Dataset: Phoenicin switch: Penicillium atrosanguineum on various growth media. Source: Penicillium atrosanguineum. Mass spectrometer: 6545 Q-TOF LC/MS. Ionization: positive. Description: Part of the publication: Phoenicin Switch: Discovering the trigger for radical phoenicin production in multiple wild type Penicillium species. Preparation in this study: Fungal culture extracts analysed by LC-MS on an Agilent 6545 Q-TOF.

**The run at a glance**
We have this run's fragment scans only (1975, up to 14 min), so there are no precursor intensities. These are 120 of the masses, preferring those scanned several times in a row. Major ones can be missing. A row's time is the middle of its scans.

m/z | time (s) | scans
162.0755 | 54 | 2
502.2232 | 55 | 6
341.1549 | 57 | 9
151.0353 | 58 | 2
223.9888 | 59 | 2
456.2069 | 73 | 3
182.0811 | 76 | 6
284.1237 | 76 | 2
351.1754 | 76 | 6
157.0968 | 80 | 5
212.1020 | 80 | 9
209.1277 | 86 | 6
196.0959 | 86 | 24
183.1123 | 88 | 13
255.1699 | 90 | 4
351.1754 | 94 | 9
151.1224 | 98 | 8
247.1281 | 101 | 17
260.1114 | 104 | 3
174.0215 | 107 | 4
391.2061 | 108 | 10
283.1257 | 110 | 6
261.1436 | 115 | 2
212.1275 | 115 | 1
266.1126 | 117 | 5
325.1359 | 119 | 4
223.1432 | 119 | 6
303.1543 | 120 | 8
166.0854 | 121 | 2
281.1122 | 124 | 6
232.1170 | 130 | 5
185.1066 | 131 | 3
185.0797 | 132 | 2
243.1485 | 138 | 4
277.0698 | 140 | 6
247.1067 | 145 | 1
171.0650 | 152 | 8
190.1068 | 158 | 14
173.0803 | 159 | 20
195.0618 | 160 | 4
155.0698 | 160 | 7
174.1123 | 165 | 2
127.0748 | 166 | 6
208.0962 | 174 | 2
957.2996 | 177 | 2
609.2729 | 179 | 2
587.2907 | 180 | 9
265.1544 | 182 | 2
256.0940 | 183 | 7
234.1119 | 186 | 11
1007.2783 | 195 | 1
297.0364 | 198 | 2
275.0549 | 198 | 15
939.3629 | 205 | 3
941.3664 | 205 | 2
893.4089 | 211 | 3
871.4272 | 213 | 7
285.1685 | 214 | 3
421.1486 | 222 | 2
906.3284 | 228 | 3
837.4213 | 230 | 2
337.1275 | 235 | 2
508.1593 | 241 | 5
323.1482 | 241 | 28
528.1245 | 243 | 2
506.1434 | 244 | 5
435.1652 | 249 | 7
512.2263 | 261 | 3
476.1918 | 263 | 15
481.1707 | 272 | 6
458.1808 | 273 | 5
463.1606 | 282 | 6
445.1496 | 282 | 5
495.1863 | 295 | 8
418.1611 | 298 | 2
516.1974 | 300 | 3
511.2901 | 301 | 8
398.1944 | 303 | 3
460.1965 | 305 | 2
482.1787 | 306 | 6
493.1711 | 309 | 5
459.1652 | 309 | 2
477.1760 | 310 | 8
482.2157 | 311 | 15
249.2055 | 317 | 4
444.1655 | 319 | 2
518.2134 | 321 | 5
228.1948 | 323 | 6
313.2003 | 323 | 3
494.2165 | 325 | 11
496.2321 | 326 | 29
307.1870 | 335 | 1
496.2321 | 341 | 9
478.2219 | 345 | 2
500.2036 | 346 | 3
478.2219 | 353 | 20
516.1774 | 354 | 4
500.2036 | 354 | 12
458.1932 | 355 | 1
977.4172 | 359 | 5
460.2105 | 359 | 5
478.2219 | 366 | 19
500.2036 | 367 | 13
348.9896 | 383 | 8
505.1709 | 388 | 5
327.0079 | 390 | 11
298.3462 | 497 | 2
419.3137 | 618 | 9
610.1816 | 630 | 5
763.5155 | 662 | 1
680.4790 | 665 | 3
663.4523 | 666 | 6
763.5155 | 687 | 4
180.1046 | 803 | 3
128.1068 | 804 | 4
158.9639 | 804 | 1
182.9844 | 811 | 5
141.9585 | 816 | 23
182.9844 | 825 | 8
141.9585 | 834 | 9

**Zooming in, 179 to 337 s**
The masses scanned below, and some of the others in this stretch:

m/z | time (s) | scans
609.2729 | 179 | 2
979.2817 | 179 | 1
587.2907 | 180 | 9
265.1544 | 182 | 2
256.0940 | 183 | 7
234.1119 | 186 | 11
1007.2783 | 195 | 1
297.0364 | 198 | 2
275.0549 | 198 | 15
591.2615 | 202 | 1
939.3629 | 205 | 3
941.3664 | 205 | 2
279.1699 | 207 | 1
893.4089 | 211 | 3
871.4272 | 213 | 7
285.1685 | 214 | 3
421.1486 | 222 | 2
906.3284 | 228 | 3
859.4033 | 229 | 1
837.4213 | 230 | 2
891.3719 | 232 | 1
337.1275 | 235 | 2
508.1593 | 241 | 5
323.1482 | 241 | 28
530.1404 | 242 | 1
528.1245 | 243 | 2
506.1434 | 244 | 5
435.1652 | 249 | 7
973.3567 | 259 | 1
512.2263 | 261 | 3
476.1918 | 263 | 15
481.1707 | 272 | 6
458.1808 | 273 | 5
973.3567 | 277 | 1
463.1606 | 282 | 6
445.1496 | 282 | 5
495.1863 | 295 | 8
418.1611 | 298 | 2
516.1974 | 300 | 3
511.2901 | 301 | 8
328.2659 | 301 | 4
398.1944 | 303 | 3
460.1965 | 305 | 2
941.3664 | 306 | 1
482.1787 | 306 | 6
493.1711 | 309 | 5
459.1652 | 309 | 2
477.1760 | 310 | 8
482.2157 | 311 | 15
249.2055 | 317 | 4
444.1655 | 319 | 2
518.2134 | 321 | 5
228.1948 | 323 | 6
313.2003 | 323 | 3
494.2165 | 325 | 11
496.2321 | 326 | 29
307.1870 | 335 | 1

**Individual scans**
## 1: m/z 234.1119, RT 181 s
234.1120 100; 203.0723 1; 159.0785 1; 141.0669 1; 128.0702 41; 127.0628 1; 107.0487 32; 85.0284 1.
Tentative composition C13H16NO3+. (p = 0.64).
Peak assignments:
- 107.0487 C7H7O+ (loss of C6H9NO2)
- 128.0702 C6H10NO2+ (loss of C7H6O)
- 234.1120 precursor

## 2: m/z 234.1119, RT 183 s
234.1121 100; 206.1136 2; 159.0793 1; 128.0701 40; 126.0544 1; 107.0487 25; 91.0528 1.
Tentative composition C13H16NO3+. (p = 0.64).
Peak assignments:
- 107.0487 C7H7O+ (loss of C6H9NO2)
- 128.0701 C6H10NO2+ (loss of C7H6O)
- 234.1121 precursor

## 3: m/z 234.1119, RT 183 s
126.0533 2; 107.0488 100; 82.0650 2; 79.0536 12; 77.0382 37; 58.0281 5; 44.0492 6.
The ion is C13H16NO3+. (p = 1.00).
Peak assignments:
- 44.0492 C2H6N+ (loss of C11H10O3)
- 58.0281 C2H4NO+ (loss of C11H12O2)
- 77.0382 C6H5+ (loss of C7H11NO3)
- 79.0536 C6H7+ (loss of C7H9NO3)
- 107.0488 C7H7O+ (loss of C6H9NO2)

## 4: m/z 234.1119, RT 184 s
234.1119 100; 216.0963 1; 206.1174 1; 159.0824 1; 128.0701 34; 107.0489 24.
Tentative composition C13H16NO3+. (p = 0.64).
Peak assignments:
- 107.0489 C7H7O+ (loss of C6H9NO2)
- 128.0701 C6H10NO2+ (loss of C7H6O)
- 234.1119 precursor

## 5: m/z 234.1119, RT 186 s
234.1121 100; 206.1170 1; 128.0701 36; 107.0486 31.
Tentative composition C13H16NO3+. (p = 0.64).
Peak assignments:
- 107.0486 C7H7O+ (loss of C6H9NO2)
- 128.0701 C6H10NO2+ (loss of C7H6O)
- 234.1121 precursor

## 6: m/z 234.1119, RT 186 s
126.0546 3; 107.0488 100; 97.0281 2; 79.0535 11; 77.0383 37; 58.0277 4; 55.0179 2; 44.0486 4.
The ion is C13H16NO3+. (p = 1.00).
Peak assignments:
- 58.0277 C2H4NO+ (loss of C11H12O2)
- 77.0383 C6H5+ (loss of C7H11NO3)
- 79.0535 C6H7+ (loss of C7H9NO3)
- 107.0488 C7H7O+ (loss of C6H9NO2)

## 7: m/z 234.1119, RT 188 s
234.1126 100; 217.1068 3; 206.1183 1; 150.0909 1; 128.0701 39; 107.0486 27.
Tentative composition C13H16NO3+. (p = 0.64).
Peak assignments:
- 107.0486 C7H7O+ (loss of C6H9NO2)
- 128.0701 C6H10NO2+ (loss of C7H6O)
- 234.1126 precursor

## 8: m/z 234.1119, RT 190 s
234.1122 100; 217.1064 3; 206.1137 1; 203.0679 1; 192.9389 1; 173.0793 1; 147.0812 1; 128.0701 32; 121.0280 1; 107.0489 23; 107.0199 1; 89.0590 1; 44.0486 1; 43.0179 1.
Tentative composition C13H16NO3+. (p = 0.64).
Peak assignments:
- 107.0489 C7H7O+ (loss of C6H9NO2)
- 128.0701 C6H10NO2+ (loss of C7H6O)
- 234.1122 precursor

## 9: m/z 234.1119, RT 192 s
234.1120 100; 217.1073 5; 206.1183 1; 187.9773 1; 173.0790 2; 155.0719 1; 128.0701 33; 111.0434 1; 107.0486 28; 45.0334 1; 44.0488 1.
Tentative composition C13H16NO3+. (p = 0.64).
Peak assignments:
- 107.0486 C7H7O+ (loss of C6H9NO2)
- 128.0701 C6H10NO2+ (loss of C7H6O)
- 234.1120 precursor

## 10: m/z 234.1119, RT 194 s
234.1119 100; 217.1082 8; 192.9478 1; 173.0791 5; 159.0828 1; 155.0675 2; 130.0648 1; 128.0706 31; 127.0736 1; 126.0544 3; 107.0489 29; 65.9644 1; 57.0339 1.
Tentative composition C13H16NO3+. (p = 0.64).
Peak assignments:
- 107.0489 C7H7O+ (loss of C6H9NO2)
- 126.0544 C6H8NO2+ (loss of C7H8O)
- 128.0706 C6H10NO2+ (loss of C7H6O)
- 130.0648 C9H8N+ (loss of C4H8O3)
- 217.1082 C13H15NO2+•
- 234.1119 precursor

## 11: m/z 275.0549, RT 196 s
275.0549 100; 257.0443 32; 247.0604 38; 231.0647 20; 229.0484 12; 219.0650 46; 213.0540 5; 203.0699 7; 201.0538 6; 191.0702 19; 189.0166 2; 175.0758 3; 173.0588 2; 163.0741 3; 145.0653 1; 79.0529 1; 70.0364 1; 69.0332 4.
C14H11O6+; most likely C14H10O6 as [M+H]+. No structure assigned. (p = 0.71).
Ranked candidates for C14H10O6 [M+H]+:
- 3,4,8,9-tetrahydroxy-1-methylbenzo[c]chromen-6-one, Cc1cc(O)c(O)c2oc(=O)c3cc(O)c(O)cc3c12, p=0.06
- 3,4,9,10-tetrahydroxy-8-methylbenzo[c]chromen-6-one, Cc1cc2c(=O)oc3c(O)c(O)ccc3c2c(O)c1O, p=0.04
- 1,2,3-trihydroxy-6-methoxyxanthen-9-one, COc1ccc2c(=O)c3c(O)c(O)c(O)cc3oc2c1, p=0.04
- none of these, p=0.86
Peak assignments:
- 69.0332 C4H5O+
- 173.0588 C11H9O2+ (loss of C3H2O4)
- 175.0758 C11H11O2+ (loss of C3O4)
- 191.0702 C11H11O3+ (loss of C3O3)
- 201.0538 C12H9O3+ (loss of C2H2O3)
- 203.0699 C12H11O3+ (loss of C2O3)
- 213.0540 C13H9O3+ (loss of CH2O3)
- 219.0650 C12H11O4+ (loss of C2O2)
- 229.0484 C13H9O4+ (loss of CH2O2)
- 231.0647 C13H11O4+ (loss of CO2)
- 247.0604 C13H11O5+ (loss of CO)
- 257.0443 C14H9O5+ (loss of H2O)
- 275.0549 precursor

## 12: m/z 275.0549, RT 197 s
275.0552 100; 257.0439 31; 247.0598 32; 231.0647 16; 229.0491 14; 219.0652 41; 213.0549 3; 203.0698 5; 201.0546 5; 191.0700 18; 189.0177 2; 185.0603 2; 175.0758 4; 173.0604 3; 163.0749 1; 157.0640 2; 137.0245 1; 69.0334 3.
C14H11O6+; most likely C14H10O6 as [M+H]+. No structure assigned. (p = 0.71).
Ranked candidates for C14H10O6 [M+H]+:
- 3,4,8,9-tetrahydroxy-1-methylbenzo[c]chromen-6-one, Cc1cc(O)c(O)c2oc(=O)c3cc(O)c(O)cc3c12, p=0.06
- 3,4,9,10-tetrahydroxy-8-methylbenzo[c]chromen-6-one, Cc1cc2c(=O)oc3c(O)c(O)ccc3c2c(O)c1O, p=0.04
- 1,2,3-trihydroxy-6-methoxyxanthen-9-one, COc1ccc2c(=O)c3c(O)c(O)c(O)cc3oc2c1, p=0.04
- none of these, p=0.86
Peak assignments:
- 69.0334 C4H5O+
- 157.0640 C11H9O+ (loss of C3H2O5)
- 173.0604 C11H9O2+ (loss of C3H2O4)
- 175.0758 C11H11O2+ (loss of C3O4)
- 191.0700 C11H11O3+ (loss of C3O3)
- 201.0546 C12H9O3+ (loss of C2H2O3)
- 203.0698 C12H11O3+ (loss of C2O3)
- 213.0549 C13H9O3+ (loss of CH2O3)
- 219.0652 C12H11O4+ (loss of C2O2)
- 229.0491 C13H9O4+ (loss of CH2O2)
- 231.0647 C13H11O4+ (loss of CO2)
- 247.0598 C13H11O5+ (loss of CO)
- 257.0439 C14H9O5+ (loss of H2O)
- 275.0552 precursor

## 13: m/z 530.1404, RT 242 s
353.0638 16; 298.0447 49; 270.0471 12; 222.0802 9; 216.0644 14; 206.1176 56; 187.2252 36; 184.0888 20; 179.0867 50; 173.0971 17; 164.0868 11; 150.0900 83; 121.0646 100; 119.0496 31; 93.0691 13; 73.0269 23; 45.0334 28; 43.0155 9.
Low-mass fragments fit 93.0691 C7H9+, 45.0334 C2H5O+.

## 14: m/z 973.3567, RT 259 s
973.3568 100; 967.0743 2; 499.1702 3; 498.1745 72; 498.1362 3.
C50H50N10NaO10+; most likely C25H25N5O5 as [2M+Na]+. No structure assigned. Another ion of the same compound would help confirm this. (p = 0.82)

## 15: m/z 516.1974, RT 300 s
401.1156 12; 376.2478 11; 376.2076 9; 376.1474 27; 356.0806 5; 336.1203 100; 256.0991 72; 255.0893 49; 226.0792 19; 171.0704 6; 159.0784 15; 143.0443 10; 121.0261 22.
C28H31NNaO7+; most likely C28H31NO7 as [M+Na]+. No structure assigned. A better scan would help confirm this. (p = 0.89).
Peak assignments:
- 121.0261 C5H6NaO2+
- 159.0784 C9H12NaO+
- 255.0893 C15H13NO3+•
- 336.1203 C18H19NNaO4+ (loss of C10H12O3)

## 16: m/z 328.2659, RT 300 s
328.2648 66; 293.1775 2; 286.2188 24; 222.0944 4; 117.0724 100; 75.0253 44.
Neutral losses: C3H6 to 286.2188. Tentative formulas, best first: C19H38NOS+, score 0.27.

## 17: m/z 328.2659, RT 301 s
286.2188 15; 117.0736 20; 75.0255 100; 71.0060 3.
Neutral losses: C3H6 to 286.2188. Tentative formulas, best first: C19H38NOS+, score 0.29.

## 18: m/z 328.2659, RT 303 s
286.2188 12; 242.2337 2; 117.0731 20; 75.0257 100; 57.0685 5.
Neutral losses: C3H6 to 286.2188. Tentative formulas, best first: C19H38NOS+, score 0.49.

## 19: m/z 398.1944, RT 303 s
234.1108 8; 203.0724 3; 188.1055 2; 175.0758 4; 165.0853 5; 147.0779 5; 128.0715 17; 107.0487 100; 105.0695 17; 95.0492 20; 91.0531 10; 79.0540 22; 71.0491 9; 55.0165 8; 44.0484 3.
Tentative composition C23H28NO5+. Possibly formed in the source. (p = 0.73).
Peak assignments:
- 71.0491 C4H7O+
- 79.0540 C6H7+
- 91.0531 C7H7+
- 95.0492 C6H7O+
- 105.0695 C8H9+
- 107.0487 C7H7O+
- 234.1108 C13H16NO3+ (loss of C10H12O2)

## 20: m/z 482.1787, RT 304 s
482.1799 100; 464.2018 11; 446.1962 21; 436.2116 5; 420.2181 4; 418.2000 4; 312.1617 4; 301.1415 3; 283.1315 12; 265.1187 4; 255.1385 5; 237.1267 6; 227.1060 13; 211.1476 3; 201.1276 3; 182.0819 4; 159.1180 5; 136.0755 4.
Tentative composition C25H25N5NaO4+. Another ion of the same compound would help confirm this. (p = 0.73).
Peak assignments:
- 136.0755 C8H10NO+
- 182.0819 C9H12NO3+
- 201.1276 C14H17O+
- 211.1476 C16H19+
- 227.1060 C15H15O2+
- 237.1267 C17H17O+
- 255.1385 C17H19O2+
- 312.1617 C22H20N2+•
- 482.1799 precursor

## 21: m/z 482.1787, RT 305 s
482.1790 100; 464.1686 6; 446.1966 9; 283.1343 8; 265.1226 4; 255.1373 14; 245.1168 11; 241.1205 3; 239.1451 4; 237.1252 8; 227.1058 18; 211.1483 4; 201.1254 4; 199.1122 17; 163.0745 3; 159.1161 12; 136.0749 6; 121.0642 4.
Tentative composition C25H25N5NaO4+. Another ion of the same compound would help confirm this. (p = 0.76).
Peak assignments:
- 121.0642 C8H9O+
- 136.0749 C8H10NO+
- 159.1161 C12H15+
- 163.0745 C10H11O2+
- 199.1122 C14H15O+
- 201.1254 C12H18NaO+
- 211.1483 C16H19+
- 227.1058 C15H15O2+
- 237.1252 C15H18NaO+
- 245.1168 C15H17O3+
- 255.1373 C17H19O2+
- 265.1226 C18H17O2+
- 464.1686 C25H23N5NaO3+ (loss of H2O)
- 482.1790 precursor

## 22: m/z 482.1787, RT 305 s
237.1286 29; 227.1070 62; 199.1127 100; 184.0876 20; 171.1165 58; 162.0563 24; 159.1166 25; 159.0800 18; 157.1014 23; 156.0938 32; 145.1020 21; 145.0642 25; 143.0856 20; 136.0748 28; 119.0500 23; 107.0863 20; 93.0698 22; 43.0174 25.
Tentative composition C25H25N5NaO4+. Another ion of the same compound would help confirm this. (p = 0.72).
Peak assignments:
- 43.0174 C2H3O+
- 93.0698 C7H9+
- 107.0863 C8H11+
- 136.0748 C8H10NO+
- 143.0856 C11H11+
- 145.0642 C10H9O+
- 156.0938 C12H12+•
- 157.1014 C12H13+
- 159.0800 C11H11O+
- 159.1166 C12H15+
- 171.1165 C13H15+
- 227.1070 C15H15O2+

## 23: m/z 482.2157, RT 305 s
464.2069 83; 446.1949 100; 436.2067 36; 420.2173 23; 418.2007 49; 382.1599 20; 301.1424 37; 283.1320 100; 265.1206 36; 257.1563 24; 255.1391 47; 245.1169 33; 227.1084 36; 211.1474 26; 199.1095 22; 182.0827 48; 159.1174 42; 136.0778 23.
C27H32NO7+; most likely C27H31NO7 as [M+H]+. No structure assigned. (p = 0.88).
Ranked candidates for C27H31NO7 [M+H]+:
- CC(C=CC(=O)C(C)C(=O)NC(Cc1ccc(O)cc1)C(=O)O)=CC=CC(C)=CC(C)=CC(=O)O (in silico), p=0.10
- none of these, p=0.90
Peak assignments:
- 159.1174 C12H15+
- 211.1474 C16H19+
- 245.1169 C15H17O3+
- 255.1391 C17H19O2+
- 265.1206 C18H17O2+
- 283.1320 C18H19O3+ (loss of C9H13NO4)
- 301.1424 C18H21O4+ (loss of C9H11NO3)
- 418.2007 C26H28NO4+ (loss of CH2O2 + H2O)
- 420.2173 C26H30NO4+ (loss of CH2O3)
- 446.1949 C27H28NO5+ (loss of 2 H2O)
- 464.2069 C27H30NO6+ (loss of H2O)

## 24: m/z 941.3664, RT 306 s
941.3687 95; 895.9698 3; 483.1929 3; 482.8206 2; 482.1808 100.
C50H50N10NaO8+; most likely C25H25N5O4 as [2M+Na]+. No structure assigned. Another ion of the same compound would help confirm this. (p = 0.80)

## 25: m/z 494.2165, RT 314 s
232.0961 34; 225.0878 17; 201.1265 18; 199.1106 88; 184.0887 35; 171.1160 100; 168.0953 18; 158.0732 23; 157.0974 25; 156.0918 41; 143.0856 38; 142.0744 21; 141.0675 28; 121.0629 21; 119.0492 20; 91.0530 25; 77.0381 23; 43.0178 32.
Tentative composition C28H32NO7+. A better scan would help confirm this. (p = 0.89).
Peak assignments:
- 43.0178 C2H3O+
- 77.0381 C6H5+
- 119.0492 C8H7O+
- 143.0856 C11H11+
- 158.0732 C11H10O+•
- 171.1160 C13H15+
- 184.0887 C13H12O+•
- 199.1106 C14H15O+
- 201.1265 C14H17O+
- 232.0961 C13H14NO3+

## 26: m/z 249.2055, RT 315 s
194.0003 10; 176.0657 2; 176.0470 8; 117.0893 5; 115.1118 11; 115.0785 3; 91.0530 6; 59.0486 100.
C13H29O4+; most likely C13H28O4 as [M+H]+. No structure assigned. A better scan would help confirm this. (p = 0.83).
Ranked candidates for C13H28O4 [M+H]+:
- 3-[3-(3-butoxypropoxy)propoxy]propan-1-ol, CCCCOCCCOCCCOCCCO, p=0.10
- Tri(propylene glycol) butyl ether, CCCCOCC(C)OCC(C)OCC(C)O, p=0.07
- CC(C)(C)OCCCOCCCOCCCO, p=0.05
- none of these, p=0.78
Peak assignments:
- 59.0486 C3H7O+ (loss of C10H22O3)
- 115.1118 C7H15O+ (loss of C6H14O3)

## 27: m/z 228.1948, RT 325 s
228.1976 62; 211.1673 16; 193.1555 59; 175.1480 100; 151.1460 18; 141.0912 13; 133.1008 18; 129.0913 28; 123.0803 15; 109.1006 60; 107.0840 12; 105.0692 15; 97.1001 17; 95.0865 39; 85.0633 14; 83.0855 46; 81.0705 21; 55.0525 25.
Low-mass fragments fit 141.0912 C8H13O2+, 129.0913 C7H13O2+, 109.1006 C8H13+, 97.1001 C7H13+, 83.0855 C6H11+, 81.0705 C6H9+.

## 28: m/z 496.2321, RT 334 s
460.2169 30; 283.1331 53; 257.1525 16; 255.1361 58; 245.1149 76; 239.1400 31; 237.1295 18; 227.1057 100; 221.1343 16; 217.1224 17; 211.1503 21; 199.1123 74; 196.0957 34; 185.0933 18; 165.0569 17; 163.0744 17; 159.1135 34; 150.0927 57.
Tentative composition C28H34NO7+. A better scan would help confirm this. (p = 0.75).
Peak assignments:
- 163.0744 C10H11O2+
- 165.0569 C12H7N+•
- 196.0957 C10H14NO3+
- 199.1123 C14H15O+
- 217.1224 C14H17O2+
- 227.1057 C15H15O2+
- 255.1361 C17H19O2+
- 257.1525 C17H21O2+
- 283.1331 C18H19O3+

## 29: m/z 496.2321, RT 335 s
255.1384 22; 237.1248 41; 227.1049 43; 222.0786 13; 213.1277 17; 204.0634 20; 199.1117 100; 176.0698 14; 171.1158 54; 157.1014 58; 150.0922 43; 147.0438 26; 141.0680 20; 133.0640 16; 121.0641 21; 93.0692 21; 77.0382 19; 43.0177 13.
Tentative composition C28H34NO7+. A better scan would help confirm this. (p = 0.75).
Peak assignments:
- 43.0177 C2H3O+
- 77.0382 C6H5+
- 93.0692 C7H9+
- 121.0641 C8H9O+
- 133.0640 C9H9O+
- 147.0438 C9H7O2+
- 157.1014 C12H13+
- 171.1158 C13H15+
- 176.0698 C10H10NO2+
- 199.1117 C14H15O+
- 213.1277 C15H17O+
- 227.1049 C15H15O2+
- 255.1384 C17H19O2+

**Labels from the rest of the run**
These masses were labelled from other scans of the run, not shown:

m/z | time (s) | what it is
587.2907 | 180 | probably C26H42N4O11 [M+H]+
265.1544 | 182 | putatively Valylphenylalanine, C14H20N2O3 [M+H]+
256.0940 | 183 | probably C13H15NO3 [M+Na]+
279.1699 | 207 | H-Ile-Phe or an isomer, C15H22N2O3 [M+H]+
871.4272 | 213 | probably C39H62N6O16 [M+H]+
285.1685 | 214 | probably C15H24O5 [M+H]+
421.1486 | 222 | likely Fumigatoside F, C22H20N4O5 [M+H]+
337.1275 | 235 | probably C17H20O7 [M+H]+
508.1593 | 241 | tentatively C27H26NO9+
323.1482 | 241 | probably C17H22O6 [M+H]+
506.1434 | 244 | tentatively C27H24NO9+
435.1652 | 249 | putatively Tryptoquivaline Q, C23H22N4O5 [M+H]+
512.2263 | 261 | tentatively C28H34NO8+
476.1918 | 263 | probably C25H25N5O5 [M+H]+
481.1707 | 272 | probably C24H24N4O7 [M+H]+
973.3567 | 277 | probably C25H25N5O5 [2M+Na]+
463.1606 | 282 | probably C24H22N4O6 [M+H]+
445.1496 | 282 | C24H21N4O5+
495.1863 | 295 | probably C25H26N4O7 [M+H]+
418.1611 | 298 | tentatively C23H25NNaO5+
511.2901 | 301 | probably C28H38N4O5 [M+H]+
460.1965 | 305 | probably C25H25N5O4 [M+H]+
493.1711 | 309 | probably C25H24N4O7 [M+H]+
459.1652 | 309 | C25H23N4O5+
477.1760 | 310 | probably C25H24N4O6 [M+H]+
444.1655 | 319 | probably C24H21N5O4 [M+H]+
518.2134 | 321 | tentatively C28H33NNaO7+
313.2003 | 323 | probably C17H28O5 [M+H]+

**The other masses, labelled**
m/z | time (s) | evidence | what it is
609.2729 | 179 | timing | probably [M+Na]+ of the molecule that gives 587.2907 (C26H42N4O11)
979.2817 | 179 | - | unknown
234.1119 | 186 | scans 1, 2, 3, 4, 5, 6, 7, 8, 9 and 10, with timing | probably [M+H]+ of the molecule that gives 256.0940 (C13H15NO3)
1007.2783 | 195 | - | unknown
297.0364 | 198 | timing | probably [M+Na]+ of the molecule that gives 275.0549 (C14H10O6)
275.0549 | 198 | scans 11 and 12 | probably C14H10O6 [M+H]+
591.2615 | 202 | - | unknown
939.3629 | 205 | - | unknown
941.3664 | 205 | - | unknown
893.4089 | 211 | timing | probably [M+Na]+ of the molecule that gives 871.4272 (C39H62N6O16)
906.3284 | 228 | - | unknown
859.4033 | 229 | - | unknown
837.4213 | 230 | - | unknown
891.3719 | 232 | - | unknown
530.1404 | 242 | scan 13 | unknown
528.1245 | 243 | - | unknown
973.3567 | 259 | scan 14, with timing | probably [2M+Na]+ of the molecule that gives 476.1918 (C25H25N5O5)
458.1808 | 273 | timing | probably [M+H-H2O]+ of the molecule that gives 973.3567 (C25H25N5O5)
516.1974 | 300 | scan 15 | probably C28H31NO7 [M+Na]+
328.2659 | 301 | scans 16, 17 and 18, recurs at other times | unknown (perhaps background, or a peak's tail)
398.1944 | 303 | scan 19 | tentatively C23H28NO5+
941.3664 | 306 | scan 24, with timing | probably [2M+Na]+ of the molecule that gives 460.1965 (C25H25N5O4)
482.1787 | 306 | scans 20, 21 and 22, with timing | probably [M+Na]+ of the molecule that gives 460.1965 (C25H25N5O4)
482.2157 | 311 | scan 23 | probably C27H31NO7 [M+H]+
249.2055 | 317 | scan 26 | probably C13H28O4 [M+H]+
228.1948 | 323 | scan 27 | unknown
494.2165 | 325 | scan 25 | tentatively C28H32NO7+
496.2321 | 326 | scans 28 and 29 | tentatively C28H34NO7+
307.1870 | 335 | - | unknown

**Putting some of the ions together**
- At 180 s, 2 masses probably come from one molecule, C26H42N4O11: 587.2907 [M+H]+ and 609.2729 [M+Na]+.
- At 183 s, 2 masses probably come from one molecule, C13H15NO3: 256.0940 [M+Na]+ and 234.1119 [M+H]+.
- At 198 s, 2 masses probably come from one molecule, C14H10O6: 275.0549 [M+H]+ and 297.0364 [M+Na]+.
- At 213 s, 2 masses probably come from one molecule, C39H62N6O16: 871.4272 [M+H]+ and 893.4089 [M+Na]+.
- At 263 s, 2 masses probably come from one molecule, C25H25N5O5: 476.1918 [M+H]+ and 973.3567 [2M+Na]+.
- At 277 s, 2 masses probably come from one molecule, C25H25N5O5: 973.3567 [2M+Na]+ and 458.1808 [M+H-H2O]+.
- At 305 s, 3 masses probably come from one molecule, C25H25N5O4: 460.1965 [M+H]+, 482.1787 [M+Na]+ and 941.3664 [2M+Na]+.